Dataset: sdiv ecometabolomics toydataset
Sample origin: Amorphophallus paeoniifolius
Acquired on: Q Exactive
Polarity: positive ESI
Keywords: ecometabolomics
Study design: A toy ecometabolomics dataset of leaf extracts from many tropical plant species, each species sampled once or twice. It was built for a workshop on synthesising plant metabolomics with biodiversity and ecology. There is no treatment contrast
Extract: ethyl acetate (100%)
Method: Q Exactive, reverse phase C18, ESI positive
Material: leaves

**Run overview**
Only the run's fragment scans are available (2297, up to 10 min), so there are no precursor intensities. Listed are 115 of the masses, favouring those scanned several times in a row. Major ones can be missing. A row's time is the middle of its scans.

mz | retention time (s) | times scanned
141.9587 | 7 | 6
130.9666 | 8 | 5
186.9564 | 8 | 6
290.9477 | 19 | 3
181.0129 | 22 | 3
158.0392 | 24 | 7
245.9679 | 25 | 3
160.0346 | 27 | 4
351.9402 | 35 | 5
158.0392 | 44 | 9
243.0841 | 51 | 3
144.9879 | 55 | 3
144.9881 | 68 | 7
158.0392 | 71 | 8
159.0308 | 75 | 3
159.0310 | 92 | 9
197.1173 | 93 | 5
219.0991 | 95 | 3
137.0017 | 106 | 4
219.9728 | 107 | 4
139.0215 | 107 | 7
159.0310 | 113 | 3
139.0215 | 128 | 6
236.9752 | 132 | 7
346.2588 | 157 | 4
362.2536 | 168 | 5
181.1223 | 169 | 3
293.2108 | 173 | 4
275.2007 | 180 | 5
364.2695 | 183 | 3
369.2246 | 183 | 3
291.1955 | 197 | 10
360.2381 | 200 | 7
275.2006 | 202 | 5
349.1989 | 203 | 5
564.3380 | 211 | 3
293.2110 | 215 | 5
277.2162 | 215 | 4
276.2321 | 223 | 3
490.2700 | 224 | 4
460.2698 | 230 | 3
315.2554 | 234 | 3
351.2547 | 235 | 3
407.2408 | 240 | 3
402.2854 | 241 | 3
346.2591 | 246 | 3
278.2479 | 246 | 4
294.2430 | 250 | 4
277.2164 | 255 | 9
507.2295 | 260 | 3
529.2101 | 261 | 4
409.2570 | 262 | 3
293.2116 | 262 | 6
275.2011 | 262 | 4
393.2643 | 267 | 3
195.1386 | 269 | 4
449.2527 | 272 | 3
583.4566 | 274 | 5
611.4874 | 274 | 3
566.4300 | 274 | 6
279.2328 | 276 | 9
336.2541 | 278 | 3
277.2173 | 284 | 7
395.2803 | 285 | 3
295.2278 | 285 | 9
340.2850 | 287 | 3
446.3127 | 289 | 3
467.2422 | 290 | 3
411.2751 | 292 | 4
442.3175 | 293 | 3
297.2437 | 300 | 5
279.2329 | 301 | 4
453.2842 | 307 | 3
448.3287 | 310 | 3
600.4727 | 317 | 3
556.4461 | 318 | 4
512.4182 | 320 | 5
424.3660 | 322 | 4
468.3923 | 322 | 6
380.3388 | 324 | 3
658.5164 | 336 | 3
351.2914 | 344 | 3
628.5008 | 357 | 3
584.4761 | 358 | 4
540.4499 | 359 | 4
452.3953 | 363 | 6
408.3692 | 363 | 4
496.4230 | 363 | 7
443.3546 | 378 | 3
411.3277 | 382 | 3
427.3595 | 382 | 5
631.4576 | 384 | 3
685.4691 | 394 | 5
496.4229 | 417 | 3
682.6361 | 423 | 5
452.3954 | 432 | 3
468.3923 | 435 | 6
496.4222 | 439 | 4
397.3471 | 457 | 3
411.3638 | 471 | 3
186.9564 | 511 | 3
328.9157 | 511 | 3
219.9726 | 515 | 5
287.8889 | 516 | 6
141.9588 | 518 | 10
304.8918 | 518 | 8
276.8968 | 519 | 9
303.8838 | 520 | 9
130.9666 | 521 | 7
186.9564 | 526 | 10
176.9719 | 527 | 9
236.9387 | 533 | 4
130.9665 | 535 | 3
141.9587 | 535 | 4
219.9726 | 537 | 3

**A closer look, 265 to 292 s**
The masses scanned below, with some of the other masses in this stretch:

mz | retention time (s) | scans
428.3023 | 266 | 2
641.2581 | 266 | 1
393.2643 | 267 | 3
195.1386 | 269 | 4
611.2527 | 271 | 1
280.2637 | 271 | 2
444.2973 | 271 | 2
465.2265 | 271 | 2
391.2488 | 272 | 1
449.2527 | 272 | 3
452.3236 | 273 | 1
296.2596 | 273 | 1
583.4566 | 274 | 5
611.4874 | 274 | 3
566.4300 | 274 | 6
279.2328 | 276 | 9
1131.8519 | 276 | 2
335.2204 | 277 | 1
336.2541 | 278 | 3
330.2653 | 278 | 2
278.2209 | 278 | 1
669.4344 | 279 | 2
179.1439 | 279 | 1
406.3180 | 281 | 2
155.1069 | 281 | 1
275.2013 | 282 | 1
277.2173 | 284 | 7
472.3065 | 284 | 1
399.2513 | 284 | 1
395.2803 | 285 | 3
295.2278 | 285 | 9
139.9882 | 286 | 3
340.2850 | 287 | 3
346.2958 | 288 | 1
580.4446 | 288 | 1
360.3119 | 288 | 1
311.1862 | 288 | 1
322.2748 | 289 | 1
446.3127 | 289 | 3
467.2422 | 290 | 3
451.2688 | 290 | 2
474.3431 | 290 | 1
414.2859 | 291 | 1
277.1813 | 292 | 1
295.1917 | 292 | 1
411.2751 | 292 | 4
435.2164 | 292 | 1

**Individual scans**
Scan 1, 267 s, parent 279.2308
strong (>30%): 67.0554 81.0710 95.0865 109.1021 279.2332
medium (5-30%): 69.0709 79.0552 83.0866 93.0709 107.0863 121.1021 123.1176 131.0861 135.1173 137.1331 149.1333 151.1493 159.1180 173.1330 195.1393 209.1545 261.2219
Composition C18H31O2+; not identified further. Class: Fatty Acyls.
Fragment ions:
279.2332: precursor
261.2219: C18H29O+
209.1545: C13H21O2+
195.1393: C12H19O2+
151.1493: C11H19+
149.1333: C11H17+
137.1331: C10H17+
135.1173: C10H15+
131.0861: C10H11+
123.1176: C9H15+
121.1021: C9H13+
109.1021: C8H13+
107.0863: C8H11+
95.0865: C7H11+
93.0709: C7H9+
83.0866: C6H11+
81.0710: C6H9+
79.0552: C6H7+
69.0709: C5H9+
67.0554: C5H7+

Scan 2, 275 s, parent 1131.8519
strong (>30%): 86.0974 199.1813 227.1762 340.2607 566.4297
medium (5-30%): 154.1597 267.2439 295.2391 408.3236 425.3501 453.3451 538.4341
[2M+H]+ of C30H55N5O5; a weak lead is Viscumamide, CCC(C)C1NC(=O)C(CC(C)C)NC(=O)C(C(C)CC)NC(=O)C(CC(C)C)NC(=O)C(CC(C)C)NC1=O or something close to it. Class: Carboxylic acids and derivatives. Another ion of the same compound would help confirm this.
Fragment ions:
267.2439: C16H31N2O+
227.1762: C12H23N2O2+
199.1813: C11H23N2O+
154.1597: C10H20N+
86.0974: C5H12N+

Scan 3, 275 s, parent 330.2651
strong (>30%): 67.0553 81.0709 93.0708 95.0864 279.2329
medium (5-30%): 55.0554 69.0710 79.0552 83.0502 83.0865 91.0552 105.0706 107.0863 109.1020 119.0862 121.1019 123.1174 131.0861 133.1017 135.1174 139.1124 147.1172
Likely formula C18H32O4 ([M+NH4]+, ion C18H36NO4+).
Fragment ions:
147.1172: C11H15+
139.1124: C9H15O+
135.1174: C10H15+
133.1017: C10H13+
131.0861: C10H11+
123.1174: C9H15+
121.1019: C9H13+
119.0862: C9H11+
109.1020: C8H13+
107.0863: C8H11+
105.0706: C8H9+
95.0864: C7H11+
93.0708: C7H9+
91.0552: C7H7+
83.0865: C6H11+
83.0502: C5H7O+
81.0709: C6H9+
79.0552: C6H7+
69.0710: C5H9+
67.0553: C5H7+
55.0554: C4H7+

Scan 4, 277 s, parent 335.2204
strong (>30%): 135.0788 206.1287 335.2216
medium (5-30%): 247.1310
Elutes with scan 3, and together they fit one molecule, C18H32O4, as [M+NH4]+ there and [M+Na]+ here. So this ion is probably C18H32NaO4+.
Fragment ions:
335.2216: precursor
247.1310: C13H20NaO3+
135.0788: C7H12NaO+

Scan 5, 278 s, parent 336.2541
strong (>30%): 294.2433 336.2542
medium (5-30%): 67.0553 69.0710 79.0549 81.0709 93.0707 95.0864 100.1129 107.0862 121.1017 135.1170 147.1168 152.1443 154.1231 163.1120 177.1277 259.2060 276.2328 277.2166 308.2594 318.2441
Composition C20H34NO3+; not identified further.
Fragment ions:
336.2542: precursor
318.2441: C20H32NO2+
308.2594: C19H34NO2+
294.2433: C18H32NO2+
277.2166: C18H29O2+
276.2328: C18H30NO+
259.2060: C18H27O+
177.1277: C12H17O+
163.1120: C11H15O+
154.1231: C9H16NO+
152.1443: C10H18N+
147.1168: C11H15+
135.1170: C10H15+
121.1017: C9H13+
107.0862: C8H11+
100.1129: C6H14N+
95.0864: C7H11+
93.0707: C7H9+
81.0709: C6H9+
79.0549: C6H7+
69.0710: C5H9+
67.0553: C5H7+

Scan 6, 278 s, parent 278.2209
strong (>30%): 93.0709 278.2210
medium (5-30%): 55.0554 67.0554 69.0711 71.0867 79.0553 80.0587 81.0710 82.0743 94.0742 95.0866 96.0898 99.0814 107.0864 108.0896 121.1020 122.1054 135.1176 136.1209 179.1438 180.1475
Composition C18H29O2+; not identified further. The selected precursor is its M+1 isotope peak.

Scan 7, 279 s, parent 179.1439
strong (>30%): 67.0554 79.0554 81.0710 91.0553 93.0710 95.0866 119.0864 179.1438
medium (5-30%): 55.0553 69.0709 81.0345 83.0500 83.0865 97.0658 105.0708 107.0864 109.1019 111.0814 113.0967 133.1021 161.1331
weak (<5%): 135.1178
Composition C12H19O+; not identified further.
Fragment ions:
179.1438: precursor
161.1331: C12H17+
135.1178: C10H15+
133.1021: C10H13+
119.0864: C9H11+
113.0967: C7H13O+
111.0814: C7H11O+
109.1019: C8H13+
107.0864: C8H11+
105.0708: C8H9+
97.0658: C6H9O+
95.0866: C7H11+
93.0710: C7H9+
91.0553: C7H7+
83.0865: C6H11+
83.0500: C5H7O+
81.0710: C6H9+
81.0345: C5H5O+
79.0554: C6H7+
69.0709: C5H9+
67.0554: C5H7+
55.0553: C4H7+

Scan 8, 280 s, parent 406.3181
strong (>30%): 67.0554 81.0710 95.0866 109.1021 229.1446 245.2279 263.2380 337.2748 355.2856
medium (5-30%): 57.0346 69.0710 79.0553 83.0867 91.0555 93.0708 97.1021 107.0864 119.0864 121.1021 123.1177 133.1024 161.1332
Likely formula C21H40O6 ([M+NH4]+, ion C21H44NO6+).
Fragment ions:
263.2380: C18H31O+
245.2279: C18H29+
161.1332: C12H17+
133.1024: C10H13+
123.1177: C9H15+
121.1021: C9H13+
119.0864: C9H11+
109.1021: C8H13+
107.0864: C8H11+
97.1021: C7H13+
95.0866: C7H11+
93.0708: C7H9+
91.0555: C7H7+
83.0867: C6H11+
81.0710: C6H9+
79.0553: C6H7+
69.0710: C5H9+
67.0554: C5H7+
57.0346: C3H5O+

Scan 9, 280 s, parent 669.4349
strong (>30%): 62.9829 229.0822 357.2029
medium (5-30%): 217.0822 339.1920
Ion formula probably C40H61O8+. Another ion of the same compound would help confirm this. Some main peaks are unassigned, so the spectrum may be mixed.

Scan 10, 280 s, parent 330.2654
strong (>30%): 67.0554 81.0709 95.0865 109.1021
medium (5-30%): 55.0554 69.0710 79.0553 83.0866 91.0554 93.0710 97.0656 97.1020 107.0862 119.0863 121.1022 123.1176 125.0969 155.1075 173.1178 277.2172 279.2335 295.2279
Likely formula C18H32O4 ([M+NH4]+, ion C18H36NO4+). A better scan would help confirm this.
Fragment ions:
295.2279: C18H31O3+
277.2172: C18H29O2+
173.1178: C9H17O3+
155.1075: C9H15O2+
125.0969: C8H13O+
123.1176: C9H15+
121.1022: C9H13+
119.0863: C9H11+
109.1021: C8H13+
107.0862: C8H11+
97.1020: C7H13+
97.0656: C6H9O+
95.0865: C7H11+
93.0710: C7H9+
91.0554: C7H7+
83.0866: C6H11+
81.0709: C6H9+
79.0553: C6H7+
69.0710: C5H9+
67.0554: C5H7+
55.0554: C4H7+

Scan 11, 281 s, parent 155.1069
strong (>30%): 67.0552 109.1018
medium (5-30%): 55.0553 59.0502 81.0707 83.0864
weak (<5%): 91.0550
Likely formula C9H14O2 ([M+H]+, ion C9H15O2+).
Fragment ions:
109.1018: C8H13+
91.0550: C7H7+
83.0864: C6H11+
81.0707: C6H9+
67.0552: C5H7+
59.0502: C3H7O+
55.0553: C4H7+
Candidates for C9H14O2 [M+H]+, with the chance of each:
5-pent-1-enyloxolan-2-one, CCCC=CC1CCC(=O)O1: 13%
none of these: 87%

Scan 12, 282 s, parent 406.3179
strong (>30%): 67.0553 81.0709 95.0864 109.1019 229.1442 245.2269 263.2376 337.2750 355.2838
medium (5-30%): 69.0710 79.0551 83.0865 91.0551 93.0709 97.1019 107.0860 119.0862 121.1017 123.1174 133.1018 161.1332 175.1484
Likely formula C21H40O6 ([M+NH4]+, ion C21H44NO6+).
Fragment ions:
263.2376: C18H31O+
245.2269: C18H29+
175.1484: C13H19+
161.1332: C12H17+
133.1018: C10H13+
123.1174: C9H15+
121.1017: C9H13+
119.0862: C9H11+
109.1019: C8H13+
107.0860: C8H11+
97.1019: C7H13+
95.0864: C7H11+
93.0709: C7H9+
91.0551: C7H7+
83.0865: C6H11+
81.0709: C6H9+
79.0551: C6H7+
69.0710: C5H9+
67.0553: C5H7+

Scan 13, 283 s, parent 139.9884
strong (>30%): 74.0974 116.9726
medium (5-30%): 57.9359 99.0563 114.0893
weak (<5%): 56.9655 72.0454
Reads as inorganic or metal-containing ion. A better scan would help confirm this.

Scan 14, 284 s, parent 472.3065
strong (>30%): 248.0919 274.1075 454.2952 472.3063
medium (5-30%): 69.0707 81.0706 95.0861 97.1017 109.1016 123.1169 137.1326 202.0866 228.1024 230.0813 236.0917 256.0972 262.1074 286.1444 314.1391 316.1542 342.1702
Composition C28H42NO5+; not identified further. Class: Prenol lipids.
Fragment ions:
472.3063: precursor
454.2952: C28H40NO4+
342.1702: C20H24NO4+
316.1542: C18H22NO4+
314.1391: C18H20NO4+
286.1444: C17H20NO3+
274.1075: C15H16NO4+
262.1074: C14H16NO4+
256.0972: C15H14NO3+
248.0919: C13H14NO4+
236.0917: C12H14NO4+
230.0813: C13H12NO3+
228.1024: C14H14NO2+
202.0866: C12H12NO2+
137.1326: C10H17+
123.1169: C9H15+
109.1016: C8H13+
97.1017: C7H13+
95.0861: C7H11+
81.0706: C6H9+
69.0707: C5H9+

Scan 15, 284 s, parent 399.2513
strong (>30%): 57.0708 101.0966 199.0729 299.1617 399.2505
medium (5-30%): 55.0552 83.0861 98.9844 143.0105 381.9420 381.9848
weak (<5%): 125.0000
C18H39O7P, seen as [M+H]+; assigned to Tri(butoxyethyl)phosphate, CCCCOCCOP(=O)(OCCOCCCC)OCCOCCCC.
Fragment ions:
399.2505: precursor
299.1617: C12H28O6P+ from *OP(=O)(OCCOCCCC)OCCOCCCC
199.0729: C6H16O5P+
143.0105: C2H8O5P+
125.0000: C2H6O4P+
101.0966: C6H13O+ from *CCOCCCC
98.9844: H4O4P+
83.0861: C6H11+
57.0708: C4H9+ from *CCCC
55.0552: C4H7+
Candidates for C18H39O7P [M+H]+, with the chance of each:
Tri(butoxyethyl)phosphate, CCCCOCCOP(=O)(OCCOCCCC)OCCOCCCC: 96%
none of these: 4%

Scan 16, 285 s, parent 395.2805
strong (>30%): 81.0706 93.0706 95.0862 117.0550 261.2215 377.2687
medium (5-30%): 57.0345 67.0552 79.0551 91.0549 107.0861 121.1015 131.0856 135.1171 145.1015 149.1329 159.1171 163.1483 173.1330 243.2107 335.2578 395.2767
Composition C23H39O5+; not identified further.
Fragment ions:
395.2767: precursor
377.2687: C23H37O4+
335.2578: C21H35O3+
261.2215: C18H29O+
243.2107: C18H27+
173.1330: C13H17+
163.1483: C12H19+
159.1171: C12H15+
149.1329: C11H17+
145.1015: C11H13+
135.1171: C10H15+
131.0856: C10H11+
121.1015: C9H13+
117.0550: C5H9O3+
107.0861: C8H11+
95.0862: C7H11+
93.0706: C7H9+
91.0549: C7H7+
81.0706: C6H9+
79.0551: C6H7+
67.0552: C5H7+
57.0345: C3H5O+

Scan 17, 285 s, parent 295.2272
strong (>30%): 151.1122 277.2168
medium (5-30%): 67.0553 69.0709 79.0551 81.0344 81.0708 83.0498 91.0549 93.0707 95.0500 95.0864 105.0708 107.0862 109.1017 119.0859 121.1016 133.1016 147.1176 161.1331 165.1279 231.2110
Composition C18H31O3+; not identified further. A better scan would help confirm this.
Fragment ions:
277.2168: C18H29O2+
231.2110: C17H27+
165.1279: C11H17O+
161.1331: C12H17+
151.1122: C10H15O+
147.1176: C11H15+
133.1016: C10H13+
121.1016: C9H13+
119.0859: C9H11+
109.1017: C8H13+
107.0862: C8H11+
105.0708: C8H9+
95.0864: C7H11+
95.0500: C6H7O+
93.0707: C7H9+
91.0549: C7H7+
83.0498: C5H7O+
81.0708: C6H9+
81.0344: C5H5O+
79.0551: C6H7+
69.0709: C5H9+
67.0553: C5H7+

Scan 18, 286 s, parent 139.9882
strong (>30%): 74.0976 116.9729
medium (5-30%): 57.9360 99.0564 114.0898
Reads as inorganic or metal-containing ion. A better scan would help confirm this.

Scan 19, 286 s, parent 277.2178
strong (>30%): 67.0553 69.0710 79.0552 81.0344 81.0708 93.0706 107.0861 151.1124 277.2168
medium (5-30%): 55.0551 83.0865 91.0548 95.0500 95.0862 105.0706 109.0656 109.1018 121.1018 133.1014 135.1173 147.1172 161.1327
Composition C18H29O2+; not identified further. A better scan would help confirm this.
Fragment ions:
277.2168: precursor
161.1327: C12H17+
151.1124: C10H15O+
147.1172: C11H15+
135.1173: C10H15+
133.1014: C10H13+
121.1018: C9H13+
109.1018: C8H13+
109.0656: C7H9O+
107.0861: C8H11+
105.0706: C8H9+
95.0862: C7H11+
95.0500: C6H7O+
93.0706: C7H9+
91.0548: C7H7+
83.0865: C6H11+
81.0708: C6H9+
81.0344: C5H5O+
79.0552: C6H7+
69.0710: C5H9+
67.0553: C5H7+
55.0551: C4H7+

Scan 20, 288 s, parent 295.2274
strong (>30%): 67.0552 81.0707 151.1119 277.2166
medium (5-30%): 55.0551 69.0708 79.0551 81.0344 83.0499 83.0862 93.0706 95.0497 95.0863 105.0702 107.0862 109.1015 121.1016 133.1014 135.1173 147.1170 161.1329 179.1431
Composition C18H31O3+; not identified further. Class: Fatty Acyls. A better scan would help confirm this.
Fragment ions:
277.2166: C18H29O2+
179.1431: C12H19O+
161.1329: C12H17+
151.1119: C10H15O+
147.1170: C11H15+
135.1173: C10H15+
133.1014: C10H13+
121.1016: C9H13+
109.1015: C8H13+
107.0862: C8H11+
105.0702: C8H9+
95.0863: C7H11+
95.0497: C6H7O+
93.0706: C7H9+
83.0862: C6H11+
83.0499: C5H7O+
81.0707: C6H9+
81.0344: C5H5O+
79.0551: C6H7+
69.0708: C5H9+
67.0552: C5H7+
55.0551: C4H7+

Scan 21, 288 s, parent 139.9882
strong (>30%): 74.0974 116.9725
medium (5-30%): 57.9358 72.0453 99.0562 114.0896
Reads as inorganic or metal-containing ion. A better scan would help confirm this.

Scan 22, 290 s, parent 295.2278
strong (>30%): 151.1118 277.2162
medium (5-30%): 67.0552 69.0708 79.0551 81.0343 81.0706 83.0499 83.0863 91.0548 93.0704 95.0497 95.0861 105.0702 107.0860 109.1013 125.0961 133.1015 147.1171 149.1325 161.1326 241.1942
Composition C18H31O3+; not identified further. Class: Fatty Acyls. A better scan would help confirm this.
Fragment ions:
277.2162: C18H29O2+
241.1942: C18H25+
161.1326: C12H17+
151.1118: C10H15O+
149.1325: C11H17+
147.1171: C11H15+
133.1015: C10H13+
125.0961: C8H13O+
109.1013: C8H13+
107.0860: C8H11+
105.0702: C8H9+
95.0861: C7H11+
95.0497: C6H7O+
93.0704: C7H9+
91.0548: C7H7+
83.0863: C6H11+
83.0499: C5H7O+
81.0706: C6H9+
81.0343: C5H5O+
79.0551: C6H7+
69.0708: C5H9+
67.0552: C5H7+

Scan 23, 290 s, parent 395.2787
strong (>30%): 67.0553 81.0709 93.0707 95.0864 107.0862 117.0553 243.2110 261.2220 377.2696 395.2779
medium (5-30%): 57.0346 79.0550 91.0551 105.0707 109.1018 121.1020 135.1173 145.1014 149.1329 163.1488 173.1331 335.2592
Likely formula C23H38O5 ([M+H]+, ion C23H39O5+). Class: Glycerolipids.
Fragment ions:
395.2779: precursor
377.2696: C23H37O4+
335.2592: C21H35O3+
261.2220: C18H29O+
243.2110: C18H27+
173.1331: C13H17+
163.1488: C12H19+
149.1329: C11H17+
145.1014: C11H13+
135.1173: C10H15+
121.1020: C9H13+
117.0553: C5H9O3+
109.1018: C8H13+
107.0862: C8H11+
105.0707: C8H9+
95.0864: C7H11+
93.0707: C7H9+
91.0551: C7H7+
81.0709: C6H9+
79.0550: C6H7+
67.0553: C5H7+
57.0346: C3H5O+

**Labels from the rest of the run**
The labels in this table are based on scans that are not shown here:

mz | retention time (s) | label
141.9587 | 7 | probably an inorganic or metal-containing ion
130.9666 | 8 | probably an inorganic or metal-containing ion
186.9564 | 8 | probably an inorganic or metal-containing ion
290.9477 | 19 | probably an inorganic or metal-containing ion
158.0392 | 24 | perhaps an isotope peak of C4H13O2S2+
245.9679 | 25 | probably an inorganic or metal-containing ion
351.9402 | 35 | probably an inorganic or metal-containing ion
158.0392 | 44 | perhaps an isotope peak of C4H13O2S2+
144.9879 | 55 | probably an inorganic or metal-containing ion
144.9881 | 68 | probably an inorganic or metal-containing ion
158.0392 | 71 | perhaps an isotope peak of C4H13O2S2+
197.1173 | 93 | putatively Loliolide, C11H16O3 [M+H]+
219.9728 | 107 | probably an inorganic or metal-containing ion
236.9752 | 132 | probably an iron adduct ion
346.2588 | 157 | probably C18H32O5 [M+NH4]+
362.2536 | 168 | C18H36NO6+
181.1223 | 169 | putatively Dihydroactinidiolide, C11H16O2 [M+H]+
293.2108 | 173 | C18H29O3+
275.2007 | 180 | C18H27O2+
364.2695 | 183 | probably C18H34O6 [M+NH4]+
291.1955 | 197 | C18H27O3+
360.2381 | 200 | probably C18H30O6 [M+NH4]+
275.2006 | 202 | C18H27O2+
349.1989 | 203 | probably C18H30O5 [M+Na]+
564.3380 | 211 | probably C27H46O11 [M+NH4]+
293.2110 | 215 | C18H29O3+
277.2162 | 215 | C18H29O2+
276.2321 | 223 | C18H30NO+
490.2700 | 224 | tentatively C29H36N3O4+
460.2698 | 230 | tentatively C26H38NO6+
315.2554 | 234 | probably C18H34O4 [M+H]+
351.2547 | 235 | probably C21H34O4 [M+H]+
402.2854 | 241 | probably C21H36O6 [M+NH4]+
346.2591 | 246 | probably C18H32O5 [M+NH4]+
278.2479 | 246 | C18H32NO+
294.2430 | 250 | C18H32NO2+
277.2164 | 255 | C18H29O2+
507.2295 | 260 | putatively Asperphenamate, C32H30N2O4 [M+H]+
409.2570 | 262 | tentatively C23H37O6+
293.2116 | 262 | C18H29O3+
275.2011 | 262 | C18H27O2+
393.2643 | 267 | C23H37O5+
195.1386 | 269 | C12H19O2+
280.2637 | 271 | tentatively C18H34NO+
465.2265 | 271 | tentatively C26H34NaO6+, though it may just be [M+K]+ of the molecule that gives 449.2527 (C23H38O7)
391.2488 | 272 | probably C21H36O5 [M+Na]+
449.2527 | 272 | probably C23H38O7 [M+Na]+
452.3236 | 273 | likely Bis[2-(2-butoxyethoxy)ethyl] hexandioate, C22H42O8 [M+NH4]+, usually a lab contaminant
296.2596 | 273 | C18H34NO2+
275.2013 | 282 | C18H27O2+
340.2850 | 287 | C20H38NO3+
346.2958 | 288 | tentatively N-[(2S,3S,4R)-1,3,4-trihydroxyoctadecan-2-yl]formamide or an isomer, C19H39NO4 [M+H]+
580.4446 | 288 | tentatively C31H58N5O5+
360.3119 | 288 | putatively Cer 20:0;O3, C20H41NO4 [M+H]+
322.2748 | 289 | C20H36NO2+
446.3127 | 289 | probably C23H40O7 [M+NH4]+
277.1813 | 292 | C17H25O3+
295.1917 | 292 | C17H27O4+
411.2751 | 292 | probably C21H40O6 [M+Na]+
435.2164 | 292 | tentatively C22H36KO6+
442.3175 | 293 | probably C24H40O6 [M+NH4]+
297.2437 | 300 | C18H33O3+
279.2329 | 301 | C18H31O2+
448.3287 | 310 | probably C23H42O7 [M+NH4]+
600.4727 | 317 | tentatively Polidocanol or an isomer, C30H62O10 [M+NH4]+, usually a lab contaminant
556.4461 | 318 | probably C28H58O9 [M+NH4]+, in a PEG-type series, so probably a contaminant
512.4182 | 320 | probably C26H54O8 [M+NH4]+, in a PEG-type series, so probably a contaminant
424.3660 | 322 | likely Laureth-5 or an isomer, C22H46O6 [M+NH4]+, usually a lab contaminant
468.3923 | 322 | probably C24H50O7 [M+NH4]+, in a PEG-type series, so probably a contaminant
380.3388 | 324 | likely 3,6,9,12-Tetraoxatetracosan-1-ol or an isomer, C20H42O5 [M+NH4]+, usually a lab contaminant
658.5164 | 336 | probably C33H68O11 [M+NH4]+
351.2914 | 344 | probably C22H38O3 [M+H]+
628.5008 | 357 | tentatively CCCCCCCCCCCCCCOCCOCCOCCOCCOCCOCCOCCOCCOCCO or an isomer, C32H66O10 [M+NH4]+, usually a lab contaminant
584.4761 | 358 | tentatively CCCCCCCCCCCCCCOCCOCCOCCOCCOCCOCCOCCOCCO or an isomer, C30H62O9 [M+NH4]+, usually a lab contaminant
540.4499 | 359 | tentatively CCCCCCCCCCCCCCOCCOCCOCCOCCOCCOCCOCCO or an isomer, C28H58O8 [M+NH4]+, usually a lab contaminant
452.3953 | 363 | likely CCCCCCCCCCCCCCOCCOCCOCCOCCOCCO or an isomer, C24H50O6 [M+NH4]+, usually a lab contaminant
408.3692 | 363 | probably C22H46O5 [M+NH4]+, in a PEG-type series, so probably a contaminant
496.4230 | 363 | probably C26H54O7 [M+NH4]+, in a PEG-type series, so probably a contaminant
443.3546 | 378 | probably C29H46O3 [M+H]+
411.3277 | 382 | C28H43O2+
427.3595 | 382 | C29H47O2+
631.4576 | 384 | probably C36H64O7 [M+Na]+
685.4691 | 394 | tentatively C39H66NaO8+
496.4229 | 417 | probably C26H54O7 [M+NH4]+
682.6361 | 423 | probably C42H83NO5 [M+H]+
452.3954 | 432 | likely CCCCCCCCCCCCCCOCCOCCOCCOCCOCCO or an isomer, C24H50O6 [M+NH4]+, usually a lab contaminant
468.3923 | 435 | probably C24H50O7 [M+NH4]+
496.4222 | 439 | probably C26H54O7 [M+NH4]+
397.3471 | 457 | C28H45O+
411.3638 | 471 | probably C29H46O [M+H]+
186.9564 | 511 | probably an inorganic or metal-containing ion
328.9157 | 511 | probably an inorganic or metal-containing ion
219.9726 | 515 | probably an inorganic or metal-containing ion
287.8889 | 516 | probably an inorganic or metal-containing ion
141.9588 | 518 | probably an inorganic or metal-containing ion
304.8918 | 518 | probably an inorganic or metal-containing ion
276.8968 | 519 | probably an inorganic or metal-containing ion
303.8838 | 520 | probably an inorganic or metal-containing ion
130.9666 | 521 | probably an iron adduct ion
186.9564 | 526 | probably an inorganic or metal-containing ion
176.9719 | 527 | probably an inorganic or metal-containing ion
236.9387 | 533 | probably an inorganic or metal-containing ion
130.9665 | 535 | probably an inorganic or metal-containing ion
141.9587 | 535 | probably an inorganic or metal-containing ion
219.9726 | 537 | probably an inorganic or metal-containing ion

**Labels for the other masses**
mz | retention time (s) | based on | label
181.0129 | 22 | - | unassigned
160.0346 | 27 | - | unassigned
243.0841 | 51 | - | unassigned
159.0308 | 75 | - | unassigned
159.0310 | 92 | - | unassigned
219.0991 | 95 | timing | probably [M+Na]+ of the molecule that gives 197.1173 (putatively Loliolide)
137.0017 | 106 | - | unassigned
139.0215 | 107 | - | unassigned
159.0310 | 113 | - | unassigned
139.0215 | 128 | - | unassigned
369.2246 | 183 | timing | probably [M+Na]+ of the molecule that gives 364.2695 (C18H34O6)
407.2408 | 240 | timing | probably [M+Na]+ of the molecule that gives 402.2854 (C21H36O6)
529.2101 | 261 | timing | probably [M+Na]+ of the molecule that gives 507.2295 (putatively Asperphenamate)
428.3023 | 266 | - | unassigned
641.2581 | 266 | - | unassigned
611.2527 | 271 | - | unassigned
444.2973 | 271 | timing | probably [M+NH4]+ of the molecule that gives 449.2527 (C23H38O7)
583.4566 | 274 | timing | probably [M+NH4]+ of the molecule that gives 1131.8519 (tentatively Viscumamide or an isomer)
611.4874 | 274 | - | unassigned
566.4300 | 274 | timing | probably [M+H]+ of the molecule that gives 1131.8519 (tentatively Viscumamide or an isomer)
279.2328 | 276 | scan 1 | C18H31O2+
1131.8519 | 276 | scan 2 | tentatively Viscumamide or an isomer, C30H55N5O5 [2M+H]+
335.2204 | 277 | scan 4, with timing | probably [M+Na]+ of the molecule that gives 330.2653 (C18H32O4)
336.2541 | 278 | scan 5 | C20H34NO3+
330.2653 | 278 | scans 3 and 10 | probably C18H32O4 [M+NH4]+
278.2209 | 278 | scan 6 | perhaps an isotope peak of C18H29O2+
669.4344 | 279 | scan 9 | tentatively C40H61O8+ (the spectrum may be mixed)
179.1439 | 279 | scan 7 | C12H19O+
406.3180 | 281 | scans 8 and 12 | probably C21H40O6 [M+NH4]+
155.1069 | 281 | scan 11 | probably C9H14O2 [M+H]+
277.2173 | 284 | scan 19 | probably C18H29O2+
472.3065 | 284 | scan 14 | C28H42NO5+
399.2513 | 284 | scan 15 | Tri(butoxyethyl)phosphate, C18H39O7P [M+H]+, usually a lab contaminant
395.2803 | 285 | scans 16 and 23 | probably C23H38O5 [M+H]+
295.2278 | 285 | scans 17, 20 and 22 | probably C18H31O3+
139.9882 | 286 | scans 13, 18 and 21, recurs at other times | probably an inorganic or metal-containing ion (perhaps background, or a peak's tail)
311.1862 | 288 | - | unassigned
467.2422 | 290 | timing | probably [M+K]+ of the molecule that gives 446.3127 (C23H40O7)
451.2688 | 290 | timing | probably [M+Na]+ of the molecule that gives 446.3127 (C23H40O7)
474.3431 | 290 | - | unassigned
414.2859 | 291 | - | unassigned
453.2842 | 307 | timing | probably [M+Na]+ of the molecule that gives 448.3287 (C23H42O7)

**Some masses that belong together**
- At 93 s, 2 masses probably come from one molecule, putatively Loliolide (C11H16O3): 197.1173 [M+H]+ and 219.0991 [M+Na]+.
- At 183 s, 2 masses probably come from one molecule, C18H34O6: 364.2695 [M+NH4]+ and 369.2246 [M+Na]+.
- At 241 s, 2 masses probably come from one molecule, C21H36O6: 402.2854 [M+NH4]+ and 407.2408 [M+Na]+.
- At 260 s, 2 masses probably come from one molecule, putatively Asperphenamate (C32H30N2O4): 507.2295 [M+H]+ and 529.2101 [M+Na]+.
- At 272 s, 2 masses probably come from one molecule, C23H38O7: 449.2527 [M+Na]+ and 444.2973 [M+NH4]+.
- At 276 s, 3 masses probably come from one molecule, tentatively Viscumamide or an isomer (C30H55N5O5): 1131.8519 [2M+H]+, 566.4300 [M+H]+ and 583.4566 [M+NH4]+.
- At 278 s, 2 masses probably come from one molecule, C18H32O4: 330.2653 [M+NH4]+ and 335.2204 [M+Na]+.
- At 289 s, 3 masses probably come from one molecule, C23H40O7: 446.3127 [M+NH4]+, 451.2688 [M+Na]+ and 467.2422 [M+K]+.
- At 310 s, 2 masses probably come from one molecule, C23H42O7: 448.3287 [M+NH4]+ and 453.2842 [M+Na]+.